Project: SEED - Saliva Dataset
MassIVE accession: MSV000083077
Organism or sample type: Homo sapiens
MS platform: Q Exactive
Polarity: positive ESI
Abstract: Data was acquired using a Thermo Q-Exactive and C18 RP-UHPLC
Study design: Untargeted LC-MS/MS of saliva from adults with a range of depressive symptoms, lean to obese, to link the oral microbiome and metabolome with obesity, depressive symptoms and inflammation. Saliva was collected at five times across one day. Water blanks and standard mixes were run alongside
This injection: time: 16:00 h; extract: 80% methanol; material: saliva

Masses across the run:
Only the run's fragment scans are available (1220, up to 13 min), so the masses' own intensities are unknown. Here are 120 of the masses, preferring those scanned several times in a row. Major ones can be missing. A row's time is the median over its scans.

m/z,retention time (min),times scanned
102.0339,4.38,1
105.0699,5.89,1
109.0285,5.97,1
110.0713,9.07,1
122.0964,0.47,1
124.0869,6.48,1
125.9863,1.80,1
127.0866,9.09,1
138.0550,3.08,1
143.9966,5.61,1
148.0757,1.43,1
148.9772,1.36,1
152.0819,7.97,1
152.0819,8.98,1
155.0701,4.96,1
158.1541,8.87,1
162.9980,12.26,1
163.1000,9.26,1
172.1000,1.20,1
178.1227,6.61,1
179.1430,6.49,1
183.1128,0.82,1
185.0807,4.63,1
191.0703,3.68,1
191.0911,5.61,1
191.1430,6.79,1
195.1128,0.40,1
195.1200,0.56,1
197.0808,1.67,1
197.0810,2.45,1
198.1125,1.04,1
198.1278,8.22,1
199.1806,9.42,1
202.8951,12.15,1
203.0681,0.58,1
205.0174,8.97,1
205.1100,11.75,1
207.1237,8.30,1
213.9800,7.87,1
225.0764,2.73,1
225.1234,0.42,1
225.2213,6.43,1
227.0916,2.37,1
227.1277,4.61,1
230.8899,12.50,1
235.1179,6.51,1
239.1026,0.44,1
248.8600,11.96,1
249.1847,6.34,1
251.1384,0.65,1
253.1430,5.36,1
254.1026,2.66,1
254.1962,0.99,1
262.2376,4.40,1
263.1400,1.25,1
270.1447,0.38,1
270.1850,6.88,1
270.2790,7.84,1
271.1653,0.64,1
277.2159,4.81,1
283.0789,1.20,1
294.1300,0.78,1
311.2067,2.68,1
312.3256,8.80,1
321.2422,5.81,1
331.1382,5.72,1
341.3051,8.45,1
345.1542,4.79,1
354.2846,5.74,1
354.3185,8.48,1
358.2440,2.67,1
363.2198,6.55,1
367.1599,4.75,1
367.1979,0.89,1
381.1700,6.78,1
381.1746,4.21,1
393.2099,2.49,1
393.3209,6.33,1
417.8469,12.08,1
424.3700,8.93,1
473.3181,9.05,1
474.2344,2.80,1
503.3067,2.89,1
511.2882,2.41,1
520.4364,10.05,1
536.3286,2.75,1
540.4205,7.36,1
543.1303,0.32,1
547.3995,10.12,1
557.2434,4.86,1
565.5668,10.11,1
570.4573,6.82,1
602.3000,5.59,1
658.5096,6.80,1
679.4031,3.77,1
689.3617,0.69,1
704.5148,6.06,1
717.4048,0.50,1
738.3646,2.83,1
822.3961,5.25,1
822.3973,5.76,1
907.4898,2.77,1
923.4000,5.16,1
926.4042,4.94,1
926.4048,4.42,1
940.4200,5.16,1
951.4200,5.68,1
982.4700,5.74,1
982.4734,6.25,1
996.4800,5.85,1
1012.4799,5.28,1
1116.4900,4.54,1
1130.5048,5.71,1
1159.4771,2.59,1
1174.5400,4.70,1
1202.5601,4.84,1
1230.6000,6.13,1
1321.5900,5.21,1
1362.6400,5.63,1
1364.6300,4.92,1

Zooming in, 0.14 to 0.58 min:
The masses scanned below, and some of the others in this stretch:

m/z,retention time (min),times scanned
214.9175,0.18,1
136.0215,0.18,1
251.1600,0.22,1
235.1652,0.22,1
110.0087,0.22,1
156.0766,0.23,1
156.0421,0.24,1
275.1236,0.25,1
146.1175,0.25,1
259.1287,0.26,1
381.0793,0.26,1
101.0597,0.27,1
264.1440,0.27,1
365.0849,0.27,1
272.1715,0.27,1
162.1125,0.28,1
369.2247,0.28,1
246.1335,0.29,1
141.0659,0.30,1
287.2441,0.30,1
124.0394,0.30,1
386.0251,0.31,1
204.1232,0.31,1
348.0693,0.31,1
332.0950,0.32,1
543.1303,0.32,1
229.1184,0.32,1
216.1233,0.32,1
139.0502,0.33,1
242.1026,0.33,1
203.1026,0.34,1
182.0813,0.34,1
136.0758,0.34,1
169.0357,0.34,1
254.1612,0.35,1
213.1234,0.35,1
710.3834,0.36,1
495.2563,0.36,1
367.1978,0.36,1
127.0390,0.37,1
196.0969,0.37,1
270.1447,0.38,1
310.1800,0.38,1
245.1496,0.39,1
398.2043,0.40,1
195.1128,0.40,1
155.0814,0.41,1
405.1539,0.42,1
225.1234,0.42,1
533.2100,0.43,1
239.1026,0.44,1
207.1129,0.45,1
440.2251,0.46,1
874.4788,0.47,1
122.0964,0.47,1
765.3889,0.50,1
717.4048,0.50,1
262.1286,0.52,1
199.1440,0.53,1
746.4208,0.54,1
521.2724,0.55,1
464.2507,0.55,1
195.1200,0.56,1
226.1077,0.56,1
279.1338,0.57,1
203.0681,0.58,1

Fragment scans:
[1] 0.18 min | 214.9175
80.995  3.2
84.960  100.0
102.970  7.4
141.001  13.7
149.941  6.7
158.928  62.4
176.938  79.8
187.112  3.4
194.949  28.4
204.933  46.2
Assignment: Likely inorganic or metal-containing ion. Confidence 0.80.

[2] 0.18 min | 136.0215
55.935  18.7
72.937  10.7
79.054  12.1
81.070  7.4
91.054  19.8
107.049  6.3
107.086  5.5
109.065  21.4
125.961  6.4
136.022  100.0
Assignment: No annotation.

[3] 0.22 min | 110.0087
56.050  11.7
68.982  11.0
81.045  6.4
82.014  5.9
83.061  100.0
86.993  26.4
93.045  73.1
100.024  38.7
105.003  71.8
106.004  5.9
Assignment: Reads as magnesium adduct ion (MgC3H4NO2+). Confidence 0.80.

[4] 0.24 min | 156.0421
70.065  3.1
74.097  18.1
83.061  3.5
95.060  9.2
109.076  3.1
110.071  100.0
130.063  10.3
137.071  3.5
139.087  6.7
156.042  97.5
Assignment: Likely inorganic or metal-containing ion. This scan alone may not settle the call. Confidence 0.78.

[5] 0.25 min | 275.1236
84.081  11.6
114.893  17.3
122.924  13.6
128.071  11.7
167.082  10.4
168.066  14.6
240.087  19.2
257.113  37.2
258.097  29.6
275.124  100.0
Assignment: Composition C11H19N2O6+; not identified further. Confidence 0.98.
Structure candidates for C11H20N2O7 [M+H-H2O]+, most likely first:
  agropine, NC(=O)CCC1NCC(C(O)C(O)C(O)CO)OC1=O 0.14
  not listed 0.86
Annotated peaks:
  m/z 275.124 C11H19N2O6+ (precursor)
  m/z 258.097 C11H16NO6+ loss of NH3
  m/z 257.113 C11H17N2O5+ loss of H2O
  m/z 240.087 C11H14NO5+ loss of H2O + NH3
  m/z 168.066 C8H10NO3+ loss of C3H9NO3
  m/z 167.082 C8H11N2O2+ loss of C3H8O4
  m/z 128.071 C6H10NO2+ loss of C5H9NO4
  m/z 84.081 C5H10N+ loss of C6H9NO6

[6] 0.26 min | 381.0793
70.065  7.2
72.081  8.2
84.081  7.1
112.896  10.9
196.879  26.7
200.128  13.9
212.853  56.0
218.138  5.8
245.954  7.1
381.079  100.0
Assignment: Likely inorganic or metal-containing ion. Confidence 0.80.

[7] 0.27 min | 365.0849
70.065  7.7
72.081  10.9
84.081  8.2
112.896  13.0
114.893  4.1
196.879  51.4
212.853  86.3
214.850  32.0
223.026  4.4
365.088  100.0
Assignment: By mass alone: 84.081 C5H10N+, 72.081 C4H10N+, 70.065 C4H8N+.

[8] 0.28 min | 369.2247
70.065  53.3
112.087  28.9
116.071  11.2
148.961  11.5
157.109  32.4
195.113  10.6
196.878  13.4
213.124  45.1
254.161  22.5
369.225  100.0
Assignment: Likely H-arg-pro-pro-oh sulfate salt, NC(N)=NCCCC(N)C(=O)N1CCCC1C(=O)N1CCCC1C(=O)O or a close isomer (C16H28N6O4, [M+H]+). Confidence 0.75. Class: Polypeptides.
Annotated peaks:
  m/z 369.225 C16H29N6O4+ (precursor)
  m/z 254.161 C11H20N5O2+ loss of C5H9NO2
  m/z 213.124 C10H17N2O3+ loss of C6H12N4O
  m/z 195.113 C10H15N2O2+ loss of C6H14N4O2
  m/z 157.109 C6H13N4O+
  m/z 116.071 C5H10NO2+
  m/z 112.087 C5H10N3+
  m/z 70.065 C4H8N+

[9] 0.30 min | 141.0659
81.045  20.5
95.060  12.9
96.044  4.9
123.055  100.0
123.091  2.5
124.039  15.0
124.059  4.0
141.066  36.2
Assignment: [M+H]+ of C6H8N2O2; best candidate, uncertain: imidazole propionate, O=C(O)CCc1c[nH]cn1. Confidence 0.52. Class: Azoles.
Structure candidates for C6H8N2O2 [M+H]+, most likely first:
  imidazole propionate, O=C(O)CCc1c[nH]cn1 0.52
  2-(1,2-dihydropyrazin-2-yl)acetic acid, O=C(O)CC1C=NC=CN1 0.05
  not listed 0.43
Annotated peaks:
  m/z 141.066 C6H9N2O2+ (precursor)
  m/z 124.039 C6H6NO2+ loss of NH3
  m/z 123.055 C6H7N2O+ loss of H2O
  m/z 96.044 C5H6NO+ loss of CH3NO
  m/z 95.060 C5H7N2+ loss of CH2O2
  m/z 81.045 C4H5N2+ loss of C2H4O2

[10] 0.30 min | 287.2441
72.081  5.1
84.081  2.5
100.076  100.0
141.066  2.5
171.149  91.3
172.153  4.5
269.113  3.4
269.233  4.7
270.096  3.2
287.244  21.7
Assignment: Likely N1,N12-Diacetylspermine, CC(=O)NCCCNCCCCNCCCNC(C)=O (C14H30N4O2, [M+H]+). Confidence 0.73. Class: Carboximidic acids and derivatives.
Structure candidates for C14H30N4O2 [M+H]+, most likely first:
  N1,N12-Diacetylspermine, CC(=O)NCCCNCCCCNCCCNC(C)=O 0.73
  not listed 0.27
Annotated peaks:
  m/z 287.244 C14H31N4O2+ (precursor)
  m/z 269.233 C14H29N4O+ loss of H2O
  m/z 171.149 C9H19N2O+ (piece *CCCCNCCCNC(C)=O)
  m/z 100.076 C5H10NO+ (piece *CCCNC(C)=O)
  m/z 72.081 C4H10N+

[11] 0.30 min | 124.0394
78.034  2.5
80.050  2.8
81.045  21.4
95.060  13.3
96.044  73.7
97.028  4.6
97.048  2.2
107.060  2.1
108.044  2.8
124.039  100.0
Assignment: Elutes with scan 9, and together they fit one molecule, C6H8N2O2, as [M+H]+ there and [M+H-NH3]+ here. So this ion is probably C6H6NO2+.
Structure candidates for C6H5NO2 [M+H]+, most likely first:
  5-iminocyclohex-3-ene-1,2-dione, N=C1C=CC(=O)C(=O)C1 0.06
  6-iminocyclohex-3-ene-1,2-dione, N=C1CC=CC(=O)C1=O 0.06
  not listed 0.88
Annotated peaks:
  m/z 124.039 C6H6NO2+ (precursor)
  m/z 97.028 C5H5O2+ loss of HCN
  m/z 96.044 C5H6NO+ loss of CO

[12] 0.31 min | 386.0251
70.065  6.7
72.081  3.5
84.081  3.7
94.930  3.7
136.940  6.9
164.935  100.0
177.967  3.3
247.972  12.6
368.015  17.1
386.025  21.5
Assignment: Likely inorganic or metal-containing ion. Confidence 0.80.

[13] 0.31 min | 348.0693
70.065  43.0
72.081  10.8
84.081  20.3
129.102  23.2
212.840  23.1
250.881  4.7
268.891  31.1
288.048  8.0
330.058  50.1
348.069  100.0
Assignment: Best ion formula, uncertain: C10H15N5O7P+. This scan alone may not settle the call.

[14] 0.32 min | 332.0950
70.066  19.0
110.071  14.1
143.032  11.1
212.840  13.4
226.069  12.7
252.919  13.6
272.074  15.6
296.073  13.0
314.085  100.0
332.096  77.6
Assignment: Likely formula C11H19NO9 ([M+Na]+, ion C11H19NNaO9+). Confidence 0.96.
Structure candidates for C11H19NO9 [M+Na]+, most likely first:
  N-acetylneuraminate, CC(=O)NC1C(O)CC(O)(C(=O)O)OC1C(O)C(O)CO 0.28
  CC(=O)NC(O)(CC(=O)C(=O)O)CC(O)C(O)C(O)CO 0.08
  CC(=O)N(O)C1C(O)CC(O)(C(=O)O)OC1CC(O)CO 0.07
  CC(=O)NC1CC(O)(C(=O)O)OC(C(O)C(O)CO)C1O 0.07
  not listed 0.50
Annotated peaks:
  m/z 332.096 C11H19NNaO9+ (precursor)
  m/z 314.085 C11H17NNaO8+ loss of H2O
  m/z 272.074 C9H15NNaO7+ loss of C2H4O2
  m/z 226.069 C8H13NNaO5+ loss of C3H6O4
  m/z 143.032 C4H8NaO4+ loss of C7H11NO5
  m/z 70.066 C4H8N+

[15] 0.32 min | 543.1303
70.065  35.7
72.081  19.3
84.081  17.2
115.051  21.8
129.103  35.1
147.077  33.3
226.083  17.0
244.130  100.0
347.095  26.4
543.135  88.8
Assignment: By mass alone: 147.077 C5H11N2O3+, 129.103 C6H13N2O+, 115.051 C4H7N2O2+, 84.081 C5H10N+, 72.081 C4H10N+, 70.065 C4H8N+. Commonly read as 84.081 (lysine or pipecolate immonium), 70.065 (proline immonium), though other structures fit.

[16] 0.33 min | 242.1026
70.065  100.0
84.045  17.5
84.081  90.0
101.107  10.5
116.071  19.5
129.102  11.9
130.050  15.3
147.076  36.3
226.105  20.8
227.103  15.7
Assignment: Best ion formula, uncertain: C11H16NO5+. Confidence 0.57.
Annotated peaks:
  m/z 130.050 C5H8NO3+ loss of C6H8O2
  m/z 116.071 C5H10NO2+ loss of C6H6O3
  m/z 84.081 C5H10N+ loss of C6H6O5
  m/z 84.045 C4H6NO+ loss of C7H10O4
  m/z 70.065 C4H8N+ loss of C7H8O5

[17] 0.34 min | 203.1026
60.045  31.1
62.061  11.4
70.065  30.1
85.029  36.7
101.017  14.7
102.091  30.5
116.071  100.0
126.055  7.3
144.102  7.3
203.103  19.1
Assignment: [M+H]+ of C8H14N2O4; a weak lead is Ser-Pro, NC(CO)C(=O)N1CCCC1C(=O)O or something close to it. Confidence 0.61. Class: Carboxylic acids and derivatives.
Annotated peaks:
  m/z 203.103 C8H15N2O4+ (precursor)
  m/z 144.102 C7H14NO2+ loss of CHNO2
  m/z 126.055 C6H8NO2+ loss of C2H7NO2
  m/z 116.071 C5H10NO2+ loss of C3H5NO2
  m/z 102.091 C5H12NO+ loss of C3H3NO3
  m/z 85.029 C4H5O2+ loss of C4H10N2O2
  m/z 70.065 C4H8N+ loss of C4H7NO4
  m/z 62.061 C2H8NO+ loss of C6H7NO3
  m/z 60.045 C2H6NO+ loss of C6H9NO3

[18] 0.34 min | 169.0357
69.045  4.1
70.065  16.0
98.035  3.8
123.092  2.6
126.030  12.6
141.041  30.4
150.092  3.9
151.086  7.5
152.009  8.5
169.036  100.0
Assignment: [M+H]+ of C5H4N4O3; best candidate, uncertain: Uric acid, O=c1[nH]c(=O)c2[nH]c(O)nc2[nH]1. Confidence 0.58. Class: Imidazopyrimidines.
Structure candidates for C5H4N4O3 [M+H]+, most likely first:
  Uric acid, O=c1[nH]c(=O)c2[nH]c(O)nc2[nH]1 0.58
  2,4-dihydro-1H-pyrazolo[4,3-d]pyrimidine-3,5,7-trione, O=c1[nH]c(=O)c2[nH][nH]c(=O)c2[nH]1 0.04
  not listed 0.38
Annotated peaks:
  m/z 169.036 C5H5N4O3+ (precursor)
  m/z 141.041 C4H5N4O2+ loss of CO
  m/z 126.030 C4H4N3O2+ loss of HNCO
  m/z 98.035 C3H4N3O+ loss of C2HNO2
  m/z 69.045 C3H5N2+ loss of C2N2O3

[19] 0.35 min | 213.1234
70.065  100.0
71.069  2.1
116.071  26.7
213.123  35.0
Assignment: Likely Pro-Pro, O=C(O)C1CCCN1C(=O)C1CCCN1 or a close isomer (C10H16N2O3, [M+H]+). Confidence 0.74. Class: Carboxylic acids and derivatives.
Annotated peaks:
  m/z 213.123 C10H17N2O3+ (precursor)
  m/z 116.071 C5H10NO2+ loss of C5H7NO
  m/z 70.065 C4H8N+ loss of C6H9NO3

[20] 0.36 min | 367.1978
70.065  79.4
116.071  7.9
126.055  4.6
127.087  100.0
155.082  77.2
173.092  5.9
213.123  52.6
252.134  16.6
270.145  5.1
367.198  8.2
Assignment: [M+H]+ of C17H26N4O5; a weak lead is NCC(=O)N1CCCC1C(=O)N1CCCC1C(=O)N1CCCC1C(=O)O or something close to it. Confidence 0.65. Class: Polypeptides.
Annotated peaks:
  m/z 367.198 C17H27N4O5+ (precursor)
  m/z 270.145 C12H20N3O4+ loss of C5H7NO
  m/z 252.134 C12H18N3O3+ loss of C5H9NO2
  m/z 213.123 C10H17N2O3+ loss of C7H10N2O2
  m/z 173.092 C7H13N2O3+ loss of C10H14N2O2
  m/z 155.082 C7H11N2O2+
  m/z 127.087 C6H11N2O+
  m/z 126.055 C6H8NO2+
  m/z 116.071 C5H10NO2+
  m/z 70.065 C4H8N+

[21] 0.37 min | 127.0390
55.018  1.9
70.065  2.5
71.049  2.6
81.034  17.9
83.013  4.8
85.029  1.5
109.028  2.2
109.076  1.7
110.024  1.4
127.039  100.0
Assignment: Losses from the precursor: H2O to 109.028, CH2O2 to 81.034. By mass alone: 109.028 C6H5O2+, 85.029 C4H5O2+, 83.013 C4H3O2+, 81.034 C5H5O+, 71.049 C4H7O+, 55.018 C3H3O+.

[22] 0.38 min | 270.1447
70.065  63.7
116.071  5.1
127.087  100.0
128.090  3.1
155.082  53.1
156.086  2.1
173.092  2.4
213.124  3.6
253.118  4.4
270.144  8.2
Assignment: Likely Gly-Pro-Pro, NCC(=O)N1CCCC1C(=O)N1CCCC1C(=O)O or a close isomer (C12H19N3O4, [M+H]+). Confidence 0.80. Class: Polypeptides.
Annotated peaks:
  m/z 270.144 C12H20N3O4+ (precursor)
  m/z 253.118 C12H17N2O4+ loss of NH3
  m/z 155.082 C7H11N2O2+ loss of C5H9NO2
  m/z 127.087 C6H11N2O+ loss of C6H9NO3
  m/z 116.071 C5H10NO2+ loss of C7H10N2O2
  m/z 70.065 C4H8N+

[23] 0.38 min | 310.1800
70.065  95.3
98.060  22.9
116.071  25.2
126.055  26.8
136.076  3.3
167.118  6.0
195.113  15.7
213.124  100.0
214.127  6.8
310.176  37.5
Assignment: By mass alone: 126.055 C6H8NO2+, 116.071 C5H10NO2+, 98.060 C5H8NO+, 70.065 C4H8N+. Commonly read as 70.065 (proline immonium), though other structures fit. Tentative formulas, best first: C12H28N3O4S+ 0.14.

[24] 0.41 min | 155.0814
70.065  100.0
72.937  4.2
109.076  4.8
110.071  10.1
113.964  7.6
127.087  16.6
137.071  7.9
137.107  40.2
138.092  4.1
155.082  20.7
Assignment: [M+H]+ of C7H10N2O2; a weak lead is Cyclo-prolylglycine, O=C1NCC(=O)N2CCCC12 or something close to it. Confidence 0.61. Class: Carboxylic acids and derivatives.
Annotated peaks:
  m/z 155.082 C7H11N2O2+ (precursor)
  m/z 137.071 C7H9N2O+ loss of H2O
  m/z 127.087 C6H11N2O+ loss of CO
  m/z 109.076 C6H9N2+ loss of CH2O2
  m/z 70.065 C4H8N+ loss of C3H3NO2

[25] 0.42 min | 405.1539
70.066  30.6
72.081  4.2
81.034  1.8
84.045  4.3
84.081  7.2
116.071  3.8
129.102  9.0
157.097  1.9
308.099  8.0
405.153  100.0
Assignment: Elutes with scan 20, and together they fit one molecule, C17H26N4O5, as [M+H]+ there and [M+K]+ here. The ion is then C17H26KN4O5+.
Annotated peaks:
  m/z 405.153 C17H26KN4O5+ (precursor)
  m/z 157.097 C7H13N2O2+
  m/z 129.102 C6H13N2O+
  m/z 116.071 C5H10NO2+
  m/z 84.081 C5H10N+
  m/z 84.045 C4H6NO+
  m/z 81.034 C5H5O+
  m/z 72.081 C4H10N+
  m/z 70.066 C4H8N+

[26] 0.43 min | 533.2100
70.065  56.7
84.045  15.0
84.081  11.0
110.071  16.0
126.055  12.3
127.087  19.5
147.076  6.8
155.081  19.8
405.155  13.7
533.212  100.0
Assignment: By mass alone: 147.076 C5H11N2O3+, 127.087 C6H11N2O+, 126.055 C6H8NO2+, 110.071 C5H8N3+, 84.081 C5H10N+, 84.045 C4H6NO+, 70.065 C4H8N+. Commonly read as 110.071 (histidine immonium), 84.081 (lysine or pipecolate immonium), 84.045 (glutamate or glutamine fragment), though other structures fit. Tentative formulas, best first: C21H33N4O12+ 0.10; C22H37N4O7S2+ 0.09.

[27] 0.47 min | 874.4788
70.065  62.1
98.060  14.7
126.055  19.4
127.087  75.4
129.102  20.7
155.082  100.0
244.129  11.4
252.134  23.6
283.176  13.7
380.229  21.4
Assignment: Likely formula C40H63N11O11 ([M+H]+, ion C40H64N11O11+). Confidence 0.86. Class: Polypeptides.
Structure candidates for C40H63N11O11 [M+H]+, most likely first:
  NCCCCC(NC(=O)CNC(=O)C1CCCN1C(=O)C1CCCN1C(=O)C1CCCN1C(=O)C1CCCN1C(=O)CN)C(=O)N1CCCC1C(=O)NC(CCC(N)=O)C(=O)O (in silico) 0.14
  not listed 0.86
Annotated peaks:
  m/z 252.134 C12H18N3O3+
  m/z 244.129 C10H18N3O4+
  m/z 155.082 C7H11N2O2+
  m/z 129.102 C6H13N2O+
  m/z 127.087 C6H11N2O+
  m/z 126.055 C6H8NO2+
  m/z 98.060 C5H8NO+
  m/z 70.065 C4H8N+

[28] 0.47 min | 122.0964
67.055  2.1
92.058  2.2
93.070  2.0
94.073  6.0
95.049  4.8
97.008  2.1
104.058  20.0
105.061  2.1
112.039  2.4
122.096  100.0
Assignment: Best ion formula, uncertain: C8H12N+.

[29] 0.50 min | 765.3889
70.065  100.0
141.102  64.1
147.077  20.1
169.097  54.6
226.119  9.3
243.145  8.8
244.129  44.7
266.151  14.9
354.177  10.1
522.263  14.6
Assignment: Likely formula C33H52N10O11 ([M+H]+, ion C33H53N10O11+). Confidence 0.78.
Structure candidates for C33H52N10O11 [M+H]+, most likely first:
  CC(N)C(=O)N1CCCC1C(=O)N1CCCC1C(=O)NC(C)C(=O)NCC(=O)NC(CCC(N)=O)C(=O)N1CCCC1C(=O)NC(CCC(N)=O)C(=O)O (in silico) 0.11
  not listed 0.89
Annotated peaks:
  m/z 522.263 C18H36N9O9+
  m/z 266.151 C13H20N3O3+
  m/z 244.129 C10H18N3O4+
  m/z 243.145 C10H19N4O3+
  m/z 226.119 C10H16N3O3+
  m/z 169.097 C8H13N2O2+
  m/z 147.077 C5H11N2O3+
  m/z 141.102 C7H13N2O+
  m/z 70.065 C4H8N+

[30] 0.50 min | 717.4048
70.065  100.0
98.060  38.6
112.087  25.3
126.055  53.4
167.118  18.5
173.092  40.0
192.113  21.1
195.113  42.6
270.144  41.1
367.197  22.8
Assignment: By mass alone: 173.092 C7H13N2O3+, 167.118 C9H15N2O+, 126.055 C6H8NO2+, 112.087 C5H10N3+, 98.060 C5H8NO+, 70.065 C4H8N+. Commonly read as 70.065 (proline immonium), though other structures fit.

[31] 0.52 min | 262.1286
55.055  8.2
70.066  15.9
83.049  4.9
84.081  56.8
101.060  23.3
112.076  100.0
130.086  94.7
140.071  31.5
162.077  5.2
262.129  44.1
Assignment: Likely formula C11H19NO6 ([M+H]+, ion C11H20NO6+). Confidence 0.97. Class: Carboxylic acids and derivatives.
Annotated peaks:
  m/z 262.129 C11H20NO6+ (precursor)
  m/z 162.077 C6H12NO4+ loss of C5H8O2
  m/z 140.071 C7H10NO2+ loss of C4H10O4
  m/z 130.086 C6H12NO2+ loss of C5H8O4
  m/z 112.076 C6H10NO+ loss of C5H10O5
  m/z 101.060 C5H9O2+ loss of C6H11NO4
  m/z 84.081 C5H10N+ loss of C6H10O6
  m/z 83.049 C5H7O+ loss of C6H13NO5
  m/z 70.066 C4H8N+ loss of C7H12O6
  m/z 55.055 C4H7+

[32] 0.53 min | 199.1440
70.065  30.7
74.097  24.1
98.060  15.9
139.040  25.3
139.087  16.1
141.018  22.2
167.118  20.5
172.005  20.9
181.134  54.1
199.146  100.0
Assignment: Losses from the precursor: H2O to 181.134, CH4O to 167.118. By mass alone: 167.118 C9H15N2O+, 139.087 C7H11N2O+, 98.060 C5H8NO+, 74.097 C4H12N+, 70.065 C4H8N+. Commonly read as 70.065 (proline immonium), though other structures fit.

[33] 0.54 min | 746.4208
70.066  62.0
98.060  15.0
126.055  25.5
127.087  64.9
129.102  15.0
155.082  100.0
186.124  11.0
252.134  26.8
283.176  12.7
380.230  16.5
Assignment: Likely formula C35H55N9O9 ([M+H]+, ion C35H56N9O9+). Confidence 0.98. Class: Polypeptides.
Structure candidates for C35H55N9O9 [M+H]+, most likely first:
  NCCCCC(NC(=O)CNC(=O)C1CCCN1C(=O)C1CCCN1C(=O)C1CCCN1C(=O)C1CCCN1C(=O)CN)C(=O)N1CCCC1C(=O)O (in silico) 0.15
  not listed 0.85
Annotated peaks:
  m/z 252.134 C12H18N3O3+
  m/z 186.124 C8H16N3O2+
  m/z 155.082 C7H11N2O2+
  m/z 129.102 C6H13N2O+
  m/z 127.087 C6H11N2O+
  m/z 126.055 C6H8NO2+
  m/z 98.060 C5H8NO+
  m/z 70.066 C4H8N+

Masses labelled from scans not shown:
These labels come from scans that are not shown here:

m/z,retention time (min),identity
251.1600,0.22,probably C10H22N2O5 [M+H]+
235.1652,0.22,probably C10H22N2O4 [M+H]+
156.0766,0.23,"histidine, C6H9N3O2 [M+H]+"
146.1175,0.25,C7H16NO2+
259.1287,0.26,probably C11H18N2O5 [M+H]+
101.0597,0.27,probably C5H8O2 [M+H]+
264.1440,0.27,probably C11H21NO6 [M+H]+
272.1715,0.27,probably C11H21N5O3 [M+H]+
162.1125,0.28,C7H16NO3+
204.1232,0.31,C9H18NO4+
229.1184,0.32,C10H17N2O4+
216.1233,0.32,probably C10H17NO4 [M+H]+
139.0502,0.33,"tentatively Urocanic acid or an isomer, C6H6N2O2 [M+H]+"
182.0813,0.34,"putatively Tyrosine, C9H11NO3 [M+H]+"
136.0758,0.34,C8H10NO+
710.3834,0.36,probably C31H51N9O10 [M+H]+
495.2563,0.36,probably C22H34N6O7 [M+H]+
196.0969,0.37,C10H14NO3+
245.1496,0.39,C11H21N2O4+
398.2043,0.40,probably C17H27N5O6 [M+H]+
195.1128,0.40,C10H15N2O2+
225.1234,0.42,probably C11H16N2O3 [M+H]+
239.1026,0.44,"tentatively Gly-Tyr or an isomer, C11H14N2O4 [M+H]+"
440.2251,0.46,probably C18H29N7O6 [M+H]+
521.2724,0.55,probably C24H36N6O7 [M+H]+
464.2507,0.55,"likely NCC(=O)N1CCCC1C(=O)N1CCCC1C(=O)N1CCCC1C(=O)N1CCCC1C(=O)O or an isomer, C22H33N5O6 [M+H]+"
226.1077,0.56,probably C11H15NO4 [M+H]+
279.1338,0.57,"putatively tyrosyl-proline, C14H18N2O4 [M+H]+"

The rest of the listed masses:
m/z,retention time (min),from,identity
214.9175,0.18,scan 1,probably an inorganic or metal-containing ion
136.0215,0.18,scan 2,no label
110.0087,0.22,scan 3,probably a magnesium adduct ion
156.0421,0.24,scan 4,probably an inorganic or metal-containing ion
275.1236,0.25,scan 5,C11H19N2O6+
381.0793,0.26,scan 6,probably an inorganic or metal-containing ion
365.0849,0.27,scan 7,no label
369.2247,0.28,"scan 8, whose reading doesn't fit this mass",no label
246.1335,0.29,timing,probably [M+H-H2O]+ of the molecule that gives 264.1440 (C11H21NO6)
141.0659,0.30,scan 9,"tentatively imidazole propionate, C6H8N2O2 [M+H]+"
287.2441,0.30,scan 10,"likely N1,N12-Diacetylspermine, C14H30N4O2 [M+H]+"
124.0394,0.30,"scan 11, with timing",probably [M+H-NH3]+ of the molecule that gives 141.0659 (tentatively imidazole propionate)
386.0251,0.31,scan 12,probably an inorganic or metal-containing ion
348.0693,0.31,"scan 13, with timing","tentatively C10H15N5O7P+, though it may just be [M+K]+ of the molecule that gives 332.0950 (C11H19NO9)"
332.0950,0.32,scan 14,probably C11H19NO9 [M+Na]+
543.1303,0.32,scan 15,no label
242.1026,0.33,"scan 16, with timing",probably [M+H-NH3]+ of the molecule that gives 259.1287 (C11H18N2O5)
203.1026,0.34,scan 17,"tentatively Ser-Pro or an isomer, C8H14N2O4 [M+H]+"
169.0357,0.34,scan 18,"tentatively Uric acid, C5H4N4O3 [M+H]+"
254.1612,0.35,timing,probably [M+H-H2O]+ of the molecule that gives 272.1715 (C11H21N5O3)
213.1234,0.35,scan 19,"likely Pro-Pro or an isomer, C10H16N2O3 [M+H]+"
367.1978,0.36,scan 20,"tentatively NCC(=O)N1CCCC1C(=O)N1CCCC1C(=O)N1CCCC1C(=O)O or an isomer, C17H26N4O5 [M+H]+"
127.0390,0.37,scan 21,no label
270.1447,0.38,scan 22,"likely Gly-Pro-Pro or an isomer, C12H19N3O4 [M+H]+"
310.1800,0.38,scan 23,no label
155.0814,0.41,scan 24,"tentatively Cyclo-prolylglycine or an isomer, C7H10N2O2 [M+H]+"
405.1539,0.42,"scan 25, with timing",probably [M+K]+ of the molecule that gives 367.1978 (tentatively NCC(=O)N1CCCC1C(=O)N1CCCC1C(=O)N1CCCC1C(=O)O or an isomer)
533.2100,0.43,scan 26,no label
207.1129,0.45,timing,probably [M+H-H2O]+ of the molecule that gives 225.1234 (C11H16N2O3)
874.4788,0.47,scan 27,probably C40H63N11O11 [M+H]+
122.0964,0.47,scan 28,tentatively C8H12N+
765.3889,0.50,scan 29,probably C33H52N10O11 [M+H]+
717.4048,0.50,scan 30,no label
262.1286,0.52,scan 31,probably C11H19NO6 [M+H]+
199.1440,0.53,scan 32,no label
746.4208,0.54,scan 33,probably C35H55N9O9 [M+H]+
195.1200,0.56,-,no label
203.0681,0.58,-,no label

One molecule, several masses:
- At 0.26 min, 2 masses probably come from one molecule, C11H18N2O5: 259.1287 [M+H]+ and 242.1026 [M+H-NH3]+.
- At 0.27 min, 2 masses probably come from one molecule, C11H21NO6: 264.1440 [M+H]+ and 246.1335 [M+H-H2O]+.
- At 0.27 min, 2 masses probably come from one molecule, C11H21N5O3: 272.1715 [M+H]+ and 254.1612 [M+H-H2O]+.
- At 0.30 min, 2 masses probably come from one molecule, tentatively imidazole propionate (C6H8N2O2): 141.0659 [M+H]+ and 124.0394 [M+H-NH3]+.
- At 0.36 min, 2 masses probably come from one molecule, tentatively NCC(=O)N1CCCC1C(=O)N1CCCC1C(=O)N1CCCC1C(=O)O or an isomer (C17H26N4O5): 367.1978 [M+H]+ and 405.1539 [M+K]+.
- At 0.42 min, 2 masses probably come from one molecule, C11H16N2O3: 225.1234 [M+H]+ and 207.1129 [M+H-H2O]+.